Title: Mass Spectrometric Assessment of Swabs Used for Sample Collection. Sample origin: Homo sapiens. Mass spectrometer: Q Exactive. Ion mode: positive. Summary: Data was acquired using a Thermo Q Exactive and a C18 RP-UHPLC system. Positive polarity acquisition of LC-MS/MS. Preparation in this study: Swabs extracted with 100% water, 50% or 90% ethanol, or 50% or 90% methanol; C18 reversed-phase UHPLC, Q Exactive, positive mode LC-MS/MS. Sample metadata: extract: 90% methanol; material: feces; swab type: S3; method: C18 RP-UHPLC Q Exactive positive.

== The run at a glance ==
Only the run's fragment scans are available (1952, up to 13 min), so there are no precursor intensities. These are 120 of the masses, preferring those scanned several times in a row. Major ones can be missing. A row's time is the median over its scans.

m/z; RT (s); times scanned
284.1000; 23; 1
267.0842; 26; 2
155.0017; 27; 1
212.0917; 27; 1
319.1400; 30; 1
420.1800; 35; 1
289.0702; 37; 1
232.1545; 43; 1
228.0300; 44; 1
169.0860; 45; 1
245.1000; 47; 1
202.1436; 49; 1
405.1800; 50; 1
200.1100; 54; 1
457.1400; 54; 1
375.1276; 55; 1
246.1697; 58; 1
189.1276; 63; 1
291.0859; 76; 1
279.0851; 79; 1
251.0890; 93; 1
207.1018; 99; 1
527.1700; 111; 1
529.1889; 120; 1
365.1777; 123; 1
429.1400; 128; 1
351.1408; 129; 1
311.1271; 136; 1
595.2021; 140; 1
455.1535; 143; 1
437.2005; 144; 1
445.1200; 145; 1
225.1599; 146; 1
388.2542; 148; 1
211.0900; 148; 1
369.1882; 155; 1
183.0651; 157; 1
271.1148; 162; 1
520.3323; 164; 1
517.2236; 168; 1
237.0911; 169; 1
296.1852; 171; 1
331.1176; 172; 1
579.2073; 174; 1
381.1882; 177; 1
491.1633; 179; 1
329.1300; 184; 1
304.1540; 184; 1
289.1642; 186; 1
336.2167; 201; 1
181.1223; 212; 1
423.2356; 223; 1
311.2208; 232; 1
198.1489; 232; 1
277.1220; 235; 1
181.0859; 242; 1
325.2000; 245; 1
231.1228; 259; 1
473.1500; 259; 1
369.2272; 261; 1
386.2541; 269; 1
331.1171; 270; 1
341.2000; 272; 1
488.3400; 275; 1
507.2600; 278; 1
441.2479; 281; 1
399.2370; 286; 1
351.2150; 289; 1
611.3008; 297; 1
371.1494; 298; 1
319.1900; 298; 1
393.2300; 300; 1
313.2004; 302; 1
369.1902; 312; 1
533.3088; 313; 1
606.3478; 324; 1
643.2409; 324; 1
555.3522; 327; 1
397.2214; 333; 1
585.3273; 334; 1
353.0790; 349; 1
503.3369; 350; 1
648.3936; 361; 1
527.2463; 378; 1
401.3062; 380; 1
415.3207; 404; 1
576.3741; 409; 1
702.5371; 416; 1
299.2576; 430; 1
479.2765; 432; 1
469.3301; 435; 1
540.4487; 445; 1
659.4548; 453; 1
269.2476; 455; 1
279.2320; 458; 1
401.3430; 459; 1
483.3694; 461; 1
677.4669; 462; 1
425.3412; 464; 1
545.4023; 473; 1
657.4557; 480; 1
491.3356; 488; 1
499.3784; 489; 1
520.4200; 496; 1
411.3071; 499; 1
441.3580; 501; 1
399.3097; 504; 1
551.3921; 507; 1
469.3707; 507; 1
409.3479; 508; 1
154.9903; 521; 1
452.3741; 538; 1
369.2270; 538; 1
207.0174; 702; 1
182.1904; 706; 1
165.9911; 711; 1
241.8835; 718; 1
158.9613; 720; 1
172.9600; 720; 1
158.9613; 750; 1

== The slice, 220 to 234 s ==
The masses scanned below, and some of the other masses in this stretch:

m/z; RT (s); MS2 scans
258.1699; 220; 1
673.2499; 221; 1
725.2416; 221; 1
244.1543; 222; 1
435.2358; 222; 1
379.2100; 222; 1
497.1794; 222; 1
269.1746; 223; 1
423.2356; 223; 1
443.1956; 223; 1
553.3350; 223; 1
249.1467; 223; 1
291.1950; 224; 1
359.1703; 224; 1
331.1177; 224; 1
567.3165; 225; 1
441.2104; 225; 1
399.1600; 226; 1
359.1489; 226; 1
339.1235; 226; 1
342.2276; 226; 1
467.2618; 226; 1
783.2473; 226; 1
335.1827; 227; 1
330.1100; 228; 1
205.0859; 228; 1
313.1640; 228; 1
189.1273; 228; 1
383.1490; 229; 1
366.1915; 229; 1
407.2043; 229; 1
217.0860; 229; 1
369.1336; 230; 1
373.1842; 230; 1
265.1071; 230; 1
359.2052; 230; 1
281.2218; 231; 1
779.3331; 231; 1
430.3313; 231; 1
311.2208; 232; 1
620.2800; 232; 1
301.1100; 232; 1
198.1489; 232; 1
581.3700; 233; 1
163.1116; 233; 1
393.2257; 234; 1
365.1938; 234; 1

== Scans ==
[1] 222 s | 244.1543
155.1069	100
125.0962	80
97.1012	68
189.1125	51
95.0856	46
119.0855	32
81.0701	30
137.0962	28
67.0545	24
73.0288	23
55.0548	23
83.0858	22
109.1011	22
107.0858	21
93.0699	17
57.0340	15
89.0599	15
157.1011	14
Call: Likely formula C12H18O4 ([M+NH4]+, ion C12H22NO4+). Confidence 0.90.
Annotated peaks: m/z 55.0548 C4H7+; m/z 57.0340 C3H5O+; m/z 67.0545 C5H7+; m/z 73.0288 C3H5O2+; m/z 81.0701 C6H9+; m/z 83.0858 C6H11+; m/z 89.0599 C4H9O2+; m/z 93.0699 C7H9+; m/z 95.0856 C7H11+; m/z 97.1012 C7H13+; m/z 107.0858 C8H11+; m/z 109.1011 C8H13+; m/z 119.0855 C9H11+; m/z 137.0962 C9H13O+; m/z 155.1069 C9H15O2+; m/z 189.1125 C9H17O4+

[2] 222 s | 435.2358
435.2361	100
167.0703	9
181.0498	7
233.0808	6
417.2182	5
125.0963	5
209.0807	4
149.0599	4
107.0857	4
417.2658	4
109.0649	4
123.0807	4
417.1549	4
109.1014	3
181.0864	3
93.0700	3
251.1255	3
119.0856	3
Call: Best ion formula, uncertain: C22H36NaO7+. Confidence 0.56.
Annotated peaks: m/z 93.0700 C7H9+; m/z 107.0857 C8H11+; m/z 109.0649 C7H9O+; m/z 109.1014 C8H13+; m/z 119.0856 C9H11+; m/z 123.0807 C8H11O+; m/z 149.0599 C9H9O2+; m/z 167.0703 C9H11O3+; m/z 181.0498 C9H9O4+; m/z 181.0864 C10H13O3+; m/z 209.0807 C11H13O4+; m/z 233.0808 C13H13O4+; m/z 251.1255 C12H20NaO4+; m/z 435.2361 precursor

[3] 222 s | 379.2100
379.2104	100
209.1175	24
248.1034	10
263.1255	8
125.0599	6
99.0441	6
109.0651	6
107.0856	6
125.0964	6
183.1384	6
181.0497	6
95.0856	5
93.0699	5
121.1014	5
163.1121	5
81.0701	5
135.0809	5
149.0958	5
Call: Low-mass fragments fit 163.1121 C11H15O+, 135.0809 C9H11O+, 125.0599 C7H9O2+, 109.0651 C7H9O+, 107.0856 C8H11+, 99.0441 C5H7O2+, 95.0856 C7H11+, 93.0699 C7H9+, 81.0701 C6H9+. No confident formula. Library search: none.

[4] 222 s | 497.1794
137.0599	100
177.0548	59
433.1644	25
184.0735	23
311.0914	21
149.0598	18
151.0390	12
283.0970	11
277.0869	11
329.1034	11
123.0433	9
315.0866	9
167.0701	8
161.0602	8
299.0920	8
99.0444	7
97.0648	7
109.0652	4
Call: Likely formula C27H28O9 ([M+H]+, ion C27H29O9+). Confidence 0.86.
Annotated peaks: m/z 97.0648 C6H9O+; m/z 99.0444 C5H7O2+; m/z 109.0652 C7H9O+; m/z 123.0433 C7H7O2+; m/z 137.0599 C8H9O2+; m/z 149.0598 C9H9O2+; m/z 151.0390 C8H7O3+; m/z 161.0602 C10H9O2+; m/z 167.0701 C9H11O3+; m/z 177.0548 C10H9O3+; m/z 277.0869 C18H13O3+; m/z 283.0970 C17H15O4+; m/z 299.0920 C17H15O5+; m/z 311.0914 C18H15O5+; m/z 315.0866 C17H15O6+; m/z 329.1034 C18H17O6+; m/z 433.1644 C26H25O6+

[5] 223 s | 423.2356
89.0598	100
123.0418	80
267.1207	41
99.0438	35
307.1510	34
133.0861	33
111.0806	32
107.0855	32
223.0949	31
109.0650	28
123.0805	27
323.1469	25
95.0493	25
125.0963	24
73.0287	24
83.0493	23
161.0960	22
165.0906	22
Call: Low-mass fragments fit 123.0805 C8H11O+, 111.0806 C7H11O+, 109.0650 C7H9O+, 107.0855 C8H11+, 95.0493 C6H7O+, 89.0598 C4H9O2+, 83.0493 C5H7O+, 73.0287 C3H5O2+. Possible markers: 89.0598 (polyethylene glycol unit). No confident formula. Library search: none.

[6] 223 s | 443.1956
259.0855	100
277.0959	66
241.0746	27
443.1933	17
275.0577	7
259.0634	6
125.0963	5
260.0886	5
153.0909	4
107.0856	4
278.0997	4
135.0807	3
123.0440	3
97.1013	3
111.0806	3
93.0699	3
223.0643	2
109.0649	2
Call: Formula candidates: C19H31N4O6S+ 0.19. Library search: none.

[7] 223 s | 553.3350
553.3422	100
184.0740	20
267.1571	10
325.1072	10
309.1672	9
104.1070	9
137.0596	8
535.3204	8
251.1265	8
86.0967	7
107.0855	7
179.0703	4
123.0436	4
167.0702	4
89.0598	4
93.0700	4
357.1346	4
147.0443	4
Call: Low-mass fragments fit 107.0855 C8H11+, 104.1070 C5H14NO+, 93.0700 C7H9+, 89.0598 C4H9O2+, 86.0967 C5H12N+. Possible markers: 104.1070 (choline), 89.0598 (polyethylene glycol unit). No confident formula. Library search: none.

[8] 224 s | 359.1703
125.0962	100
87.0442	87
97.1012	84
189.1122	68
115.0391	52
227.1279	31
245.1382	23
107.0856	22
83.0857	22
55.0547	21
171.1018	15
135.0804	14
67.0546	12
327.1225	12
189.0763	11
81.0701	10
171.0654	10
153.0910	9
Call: Best ion formula, uncertain: C17H27O8+.
Annotated peaks: m/z 55.0547 C4H7+; m/z 67.0546 C5H7+; m/z 81.0701 C6H9+; m/z 83.0857 C6H11+; m/z 87.0442 C4H7O2+; m/z 97.1012 C7H13+; m/z 107.0856 C8H11+; m/z 115.0391 C5H7O3+; m/z 135.0804 C9H11O+; m/z 153.0910 C9H13O2+; m/z 171.0654 C8H11O4+; m/z 171.1018 C9H15O3+; m/z 189.0763 C8H13O5+; m/z 189.1122 C9H17O4+; m/z 227.1279 C12H19O4+; m/z 245.1382 C12H21O5+

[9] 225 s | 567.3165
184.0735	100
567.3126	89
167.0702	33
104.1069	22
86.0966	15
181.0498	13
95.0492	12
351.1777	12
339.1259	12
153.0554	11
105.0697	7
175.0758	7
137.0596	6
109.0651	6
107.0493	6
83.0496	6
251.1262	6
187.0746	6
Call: Low-mass fragments fit 153.0554 C8H9O3+, 109.0651 C7H9O+, 107.0493 C7H7O+, 105.0697 C8H9+, 104.1069 C5H14NO+, 95.0492 C6H7O+, 86.0966 C5H12N+, 83.0496 C5H7O+. Possible markers: 104.1069 (choline). No confident formula. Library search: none.

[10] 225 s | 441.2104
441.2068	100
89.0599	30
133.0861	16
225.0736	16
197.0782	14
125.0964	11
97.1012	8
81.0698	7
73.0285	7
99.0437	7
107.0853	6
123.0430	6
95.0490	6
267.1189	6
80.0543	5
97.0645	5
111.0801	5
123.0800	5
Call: Low-mass fragments fit 107.0853 C8H11+, 97.1012 C7H13+, 95.0490 C6H7O+, 89.0599 C4H9O2+, 81.0698 C6H9+, 73.0285 C3H5O2+. Possible markers: 89.0599 (polyethylene glycol unit). No confident formula. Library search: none.

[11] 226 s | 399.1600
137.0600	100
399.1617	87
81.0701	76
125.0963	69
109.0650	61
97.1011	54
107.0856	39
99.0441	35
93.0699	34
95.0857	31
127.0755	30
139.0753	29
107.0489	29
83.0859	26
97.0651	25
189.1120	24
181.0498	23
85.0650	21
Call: Low-mass fragments fit 127.0755 C7H11O2+, 109.0650 C7H9O+, 107.0856 C8H11+, 99.0441 C5H7O2+, 97.1011 C7H13+, 97.0651 C6H9O+, 95.0857 C7H11+, 93.0699 C7H9+, 85.0650 C5H9O+, 83.0859 C6H11+, 81.0701 C6H9+. Formula candidates: C14H27N2O11+ 0.38; C26H23O4+ 0.09. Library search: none.

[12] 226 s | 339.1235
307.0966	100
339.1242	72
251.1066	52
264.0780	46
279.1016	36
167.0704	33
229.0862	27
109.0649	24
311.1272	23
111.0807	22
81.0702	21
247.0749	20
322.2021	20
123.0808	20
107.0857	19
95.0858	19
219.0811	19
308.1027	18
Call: Best ion formula, uncertain: C20H19O5+. Possibly formed in the source. Confidence 0.82.
Annotated peaks: m/z 81.0702 C6H9+; m/z 95.0858 C7H11+; m/z 107.0857 C8H11+; m/z 109.0649 C7H9O+; m/z 111.0807 C7H11O+; m/z 123.0808 C8H11O+; m/z 167.0704 C9H11O3+; m/z 219.0811 C16H11O+; m/z 229.0862 C14H13O3+; m/z 247.0749 C17H11O2+; m/z 251.1066 C17H15O2+; m/z 264.0780 C17H12O3+•; m/z 279.1016 C18H15O3+; m/z 307.0966 C19H15O4+; m/z 311.1272 C19H19O4+; m/z 339.1242 precursor

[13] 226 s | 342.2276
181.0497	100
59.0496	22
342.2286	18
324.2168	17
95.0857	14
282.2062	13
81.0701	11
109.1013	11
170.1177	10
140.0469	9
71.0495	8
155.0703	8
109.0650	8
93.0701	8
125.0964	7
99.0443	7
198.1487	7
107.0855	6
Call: Best ion formula, uncertain: C18H32NO5+. Confidence 0.77.
Annotated peaks: m/z 59.0496 C3H7O+; m/z 71.0495 C4H7O+; m/z 81.0701 C6H9+; m/z 93.0701 C7H9+; m/z 95.0857 C7H11+; m/z 99.0443 C5H7O2+; m/z 107.0855 C8H11+; m/z 109.0650 C7H9O+; m/z 109.1013 C8H13+; m/z 155.0703 C8H11O3+; m/z 170.1177 C9H16NO2+; m/z 181.0497 C9H9O4+; m/z 198.1487 C11H20NO2+; m/z 282.2062 C16H28NO3+; m/z 324.2168 C18H30NO4+; m/z 342.2286 precursor

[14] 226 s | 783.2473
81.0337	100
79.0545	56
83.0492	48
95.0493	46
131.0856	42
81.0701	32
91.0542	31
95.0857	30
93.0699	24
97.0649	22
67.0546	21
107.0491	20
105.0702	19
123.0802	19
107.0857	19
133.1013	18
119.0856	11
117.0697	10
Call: Low-mass fragments fit 131.0856 C10H11+, 119.0856 C9H11+, 117.0697 C9H9+, 107.0857 C8H11+, 107.0491 C7H7O+, 105.0702 C8H9+, 97.0649 C6H9O+, 95.0857 C7H11+, 95.0493 C6H7O+, 93.0699 C7H9+, 91.0542 C7H7+, 83.0492 C5H7O+, 81.0701 C6H9+, 81.0337 C5H5O+, 79.0545 C6H7+, 67.0546 C5H7+. Possible markers: 91.0542 (benzyl or tropylium). No confident formula. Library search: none.

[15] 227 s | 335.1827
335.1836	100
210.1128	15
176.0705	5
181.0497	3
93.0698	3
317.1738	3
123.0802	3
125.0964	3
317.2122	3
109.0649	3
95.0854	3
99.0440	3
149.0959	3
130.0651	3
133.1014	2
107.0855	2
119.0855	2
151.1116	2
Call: Likely formula C17H28O5 ([M+Na]+, ion C17H28NaO5+). Confidence 0.82.
Annotated peaks: m/z 93.0698 C7H9+; m/z 95.0854 C7H11+; m/z 99.0440 C5H7O2+; m/z 107.0855 C8H11+; m/z 109.0649 C7H9O+; m/z 119.0855 C9H11+; m/z 123.0802 C8H11O+; m/z 149.0959 C10H13O+; m/z 151.1116 C10H15O+; m/z 181.0497 C9H9O4+; m/z 317.1738 C17H26NaO4+; m/z 335.1836 precursor

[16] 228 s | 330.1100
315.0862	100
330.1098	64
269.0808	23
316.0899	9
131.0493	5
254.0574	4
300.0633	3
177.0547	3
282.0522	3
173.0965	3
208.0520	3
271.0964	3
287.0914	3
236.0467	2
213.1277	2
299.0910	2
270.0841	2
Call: Formula candidates: C14H21NO6P+ 0.70. Under C14H21NO6P+: assigned product ions: 254.0574 C11H13NO4P+, 131.0493 C9H7O+. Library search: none.

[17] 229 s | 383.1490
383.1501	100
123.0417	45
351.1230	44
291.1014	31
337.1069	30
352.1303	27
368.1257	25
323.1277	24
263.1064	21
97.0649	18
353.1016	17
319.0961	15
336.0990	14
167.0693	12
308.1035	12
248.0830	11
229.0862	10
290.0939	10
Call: Best ion formula, uncertain: C22H23O6+. Confidence 0.81.
Annotated peaks: m/z 97.0649 C6H9O+; m/z 229.0862 C14H13O3+; m/z 248.0830 C17H12O2+•; m/z 263.1064 C18H15O2+; m/z 290.0939 C19H14O3+•; m/z 291.1014 C19H15O3+; m/z 308.1035 C19H16O4+•; m/z 319.0961 C20H15O4+; m/z 323.1277 C20H19O4+; m/z 336.0990 C20H16O5+•; m/z 337.1069 C20H17O5+; m/z 351.1230 C21H19O5+; m/z 352.1303 C21H20O5+•; m/z 353.1016 C20H17O6+; m/z 368.1257 C21H20O6+•; m/z 383.1501 precursor

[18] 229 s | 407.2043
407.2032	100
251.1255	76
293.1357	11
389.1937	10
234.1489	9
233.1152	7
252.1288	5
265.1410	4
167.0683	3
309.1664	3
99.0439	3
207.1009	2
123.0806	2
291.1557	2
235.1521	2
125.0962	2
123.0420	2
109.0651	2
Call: Best ion formula, uncertain: C20H32NaO7+. This scan alone may not settle the call. Confidence 0.69.
Annotated peaks: m/z 167.0683 C7H12NaO3+; m/z 233.1152 C12H18NaO3+; m/z 251.1255 C12H20NaO4+; m/z 265.1410 C13H22NaO4+; m/z 293.1357 C14H22NaO5+; m/z 389.1937 C20H30NaO6+; m/z 407.2032 precursor

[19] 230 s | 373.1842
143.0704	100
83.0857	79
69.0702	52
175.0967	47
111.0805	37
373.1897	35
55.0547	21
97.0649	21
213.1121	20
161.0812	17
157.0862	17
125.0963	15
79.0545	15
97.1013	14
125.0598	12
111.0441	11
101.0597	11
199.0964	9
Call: Low-mass fragments fit 161.0812 C7H13O4+, 157.0862 C8H13O3+, 143.0704 C7H11O3+, 125.0598 C7H9O2+, 111.0805 C7H11O+, 111.0441 C6H7O2+, 101.0597 C5H9O2+, 97.1013 C7H13+, 97.0649 C6H9O+, 83.0857 C6H11+, 79.0545 C6H7+, 69.0702 C5H9+, 55.0547 C4H7+. Formula candidates: C18H29O8+ 0.38. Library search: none.

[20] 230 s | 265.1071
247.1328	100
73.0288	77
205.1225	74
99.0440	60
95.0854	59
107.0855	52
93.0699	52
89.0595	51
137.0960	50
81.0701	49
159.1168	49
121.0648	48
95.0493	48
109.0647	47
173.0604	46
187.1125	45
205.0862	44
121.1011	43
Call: Best ion formula, uncertain: C14H17O5+. The call may need more than this one scan. Confidence 0.70.
Annotated peaks: m/z 73.0288 C3H5O2+; m/z 81.0701 C6H9+; m/z 89.0595 C4H9O2+; m/z 93.0699 C7H9+; m/z 95.0493 C6H7O+; m/z 95.0854 C7H11+; m/z 99.0440 C5H7O2+; m/z 107.0855 C8H11+; m/z 109.0647 C7H9O+; m/z 121.0648 C8H9O+; m/z 137.0960 C9H13O+; m/z 159.1168 C12H15+; m/z 173.0604 C11H9O2+; m/z 187.1125 C13H15O+; m/z 205.0862 C12H13O3+

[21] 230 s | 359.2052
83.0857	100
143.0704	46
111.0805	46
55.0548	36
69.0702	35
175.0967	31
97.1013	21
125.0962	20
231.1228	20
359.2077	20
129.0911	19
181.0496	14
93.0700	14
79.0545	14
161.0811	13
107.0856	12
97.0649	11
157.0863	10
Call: Best ion formula, uncertain: C18H31O7+. Confidence 0.57.
Chance of each structure for C18H30O7 [M+H]+: 9-[(8-carboxyoctanoyl)oxy]-9-oxononanoic acid, O=C(O)CCCCCCCC(=O)OC(=O)CCCCCCCC(=O)O 0.16; none of these 0.84
Annotated peaks: m/z 55.0548 C4H7+; m/z 69.0702 C5H9+; m/z 79.0545 C6H7+; m/z 83.0857 C6H11+; m/z 93.0700 C7H9+; m/z 97.0649 C6H9O+; m/z 97.1013 C7H13+; m/z 107.0856 C8H11+; m/z 111.0805 C7H11O+; m/z 129.0911 C7H13O2+; m/z 143.0704 C7H11O3+; m/z 157.0863 C8H13O3+; m/z 161.0811 C7H13O4+; m/z 175.0967 C8H15O4+; m/z 181.0496 C9H9O4+; m/z 231.1228 C11H19O5+; m/z 359.2077 precursor

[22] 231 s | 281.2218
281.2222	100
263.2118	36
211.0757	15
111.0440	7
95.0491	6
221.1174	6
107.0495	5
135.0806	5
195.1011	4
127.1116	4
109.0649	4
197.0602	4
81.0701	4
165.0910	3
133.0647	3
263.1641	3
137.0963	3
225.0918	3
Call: Likely formula C16H28N2O2 ([M+H]+, ion C16H29N2O2+). Confidence 0.73.
Annotated peaks: m/z 81.0701 C6H9+; m/z 95.0491 C6H7O+; m/z 107.0495 C7H7O+; m/z 109.0649 C7H9O+; m/z 111.0440 C6H7O2+; m/z 127.1116 C8H15O+; m/z 133.0647 C9H9O+; m/z 135.0806 C9H11O+; m/z 137.0963 C9H13O+; m/z 165.0910 C10H13O2+; m/z 263.2118 C16H27N2O+; m/z 281.2222 precursor

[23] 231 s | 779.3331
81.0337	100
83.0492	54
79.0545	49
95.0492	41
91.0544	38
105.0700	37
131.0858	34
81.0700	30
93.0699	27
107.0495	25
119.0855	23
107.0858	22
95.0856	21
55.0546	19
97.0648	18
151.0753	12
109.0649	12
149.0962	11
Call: Low-mass fragments fit 149.0962 C10H13O+, 131.0858 C10H11+, 119.0855 C9H11+, 109.0649 C7H9O+, 107.0858 C8H11+, 107.0495 C7H7O+, 105.0700 C8H9+, 97.0648 C6H9O+, 95.0856 C7H11+, 95.0492 C6H7O+, 93.0699 C7H9+, 91.0544 C7H7+, 83.0492 C5H7O+, 81.0700 C6H9+, 81.0337 C5H5O+, 79.0545 C6H7+, 55.0546 C4H7+. Possible markers: 91.0544 (benzyl or tropylium). No confident formula. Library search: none.

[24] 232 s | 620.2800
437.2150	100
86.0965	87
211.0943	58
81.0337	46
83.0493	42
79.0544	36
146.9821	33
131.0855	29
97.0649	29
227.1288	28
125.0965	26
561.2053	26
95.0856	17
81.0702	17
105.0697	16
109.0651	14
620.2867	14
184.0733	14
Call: Low-mass fragments fit 131.0855 C10H11+, 109.0651 C7H9O+, 105.0697 C8H9+, 97.0649 C6H9O+, 95.0856 C7H11+, 86.0965 C5H12N+, 83.0493 C5H7O+, 81.0702 C6H9+, 81.0337 C5H5O+, 79.0544 C6H7+. No confident formula. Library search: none.

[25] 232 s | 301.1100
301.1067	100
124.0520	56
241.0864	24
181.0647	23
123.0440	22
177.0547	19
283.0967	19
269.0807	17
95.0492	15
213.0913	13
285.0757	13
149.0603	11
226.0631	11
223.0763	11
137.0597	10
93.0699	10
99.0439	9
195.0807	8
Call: Low-mass fragments fit 123.0440 C7H7O2+, 99.0439 C5H7O2+, 95.0492 C6H7O+, 93.0699 C7H9+. No confident formula. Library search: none.

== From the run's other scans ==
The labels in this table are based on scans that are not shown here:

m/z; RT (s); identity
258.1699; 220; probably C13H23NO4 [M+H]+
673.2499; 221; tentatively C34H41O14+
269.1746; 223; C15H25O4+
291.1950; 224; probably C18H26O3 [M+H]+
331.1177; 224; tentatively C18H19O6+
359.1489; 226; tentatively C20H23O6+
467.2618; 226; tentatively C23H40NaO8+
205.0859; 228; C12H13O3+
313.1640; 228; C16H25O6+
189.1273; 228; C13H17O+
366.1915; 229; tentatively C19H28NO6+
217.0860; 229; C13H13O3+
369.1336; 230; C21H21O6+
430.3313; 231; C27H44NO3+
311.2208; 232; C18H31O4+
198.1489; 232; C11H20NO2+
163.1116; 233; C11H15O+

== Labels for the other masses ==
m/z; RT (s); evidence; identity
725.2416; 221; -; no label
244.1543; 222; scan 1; probably C12H18O4 [M+NH4]+
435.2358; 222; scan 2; tentatively C22H36NaO7+
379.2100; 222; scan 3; no label
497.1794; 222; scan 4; probably C27H28O9 [M+H]+
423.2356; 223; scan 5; no label
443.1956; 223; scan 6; no label
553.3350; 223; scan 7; no label
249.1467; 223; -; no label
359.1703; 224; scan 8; tentatively C17H27O8+
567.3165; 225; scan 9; no label
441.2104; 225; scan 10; no label
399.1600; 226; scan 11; no label
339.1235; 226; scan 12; tentatively C20H19O5+
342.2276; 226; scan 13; tentatively C18H32NO5+
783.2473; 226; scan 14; no label
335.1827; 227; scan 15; probably C17H28O5 [M+Na]+
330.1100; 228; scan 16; no label
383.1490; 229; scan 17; tentatively C22H23O6+
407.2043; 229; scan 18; tentatively C20H32NaO7+
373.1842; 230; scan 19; no label
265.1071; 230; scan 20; tentatively C14H17O5+
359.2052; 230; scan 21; tentatively C18H31O7+
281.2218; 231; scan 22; probably C16H28N2O2 [M+H]+
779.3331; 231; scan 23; no label
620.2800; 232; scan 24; no label
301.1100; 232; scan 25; no label
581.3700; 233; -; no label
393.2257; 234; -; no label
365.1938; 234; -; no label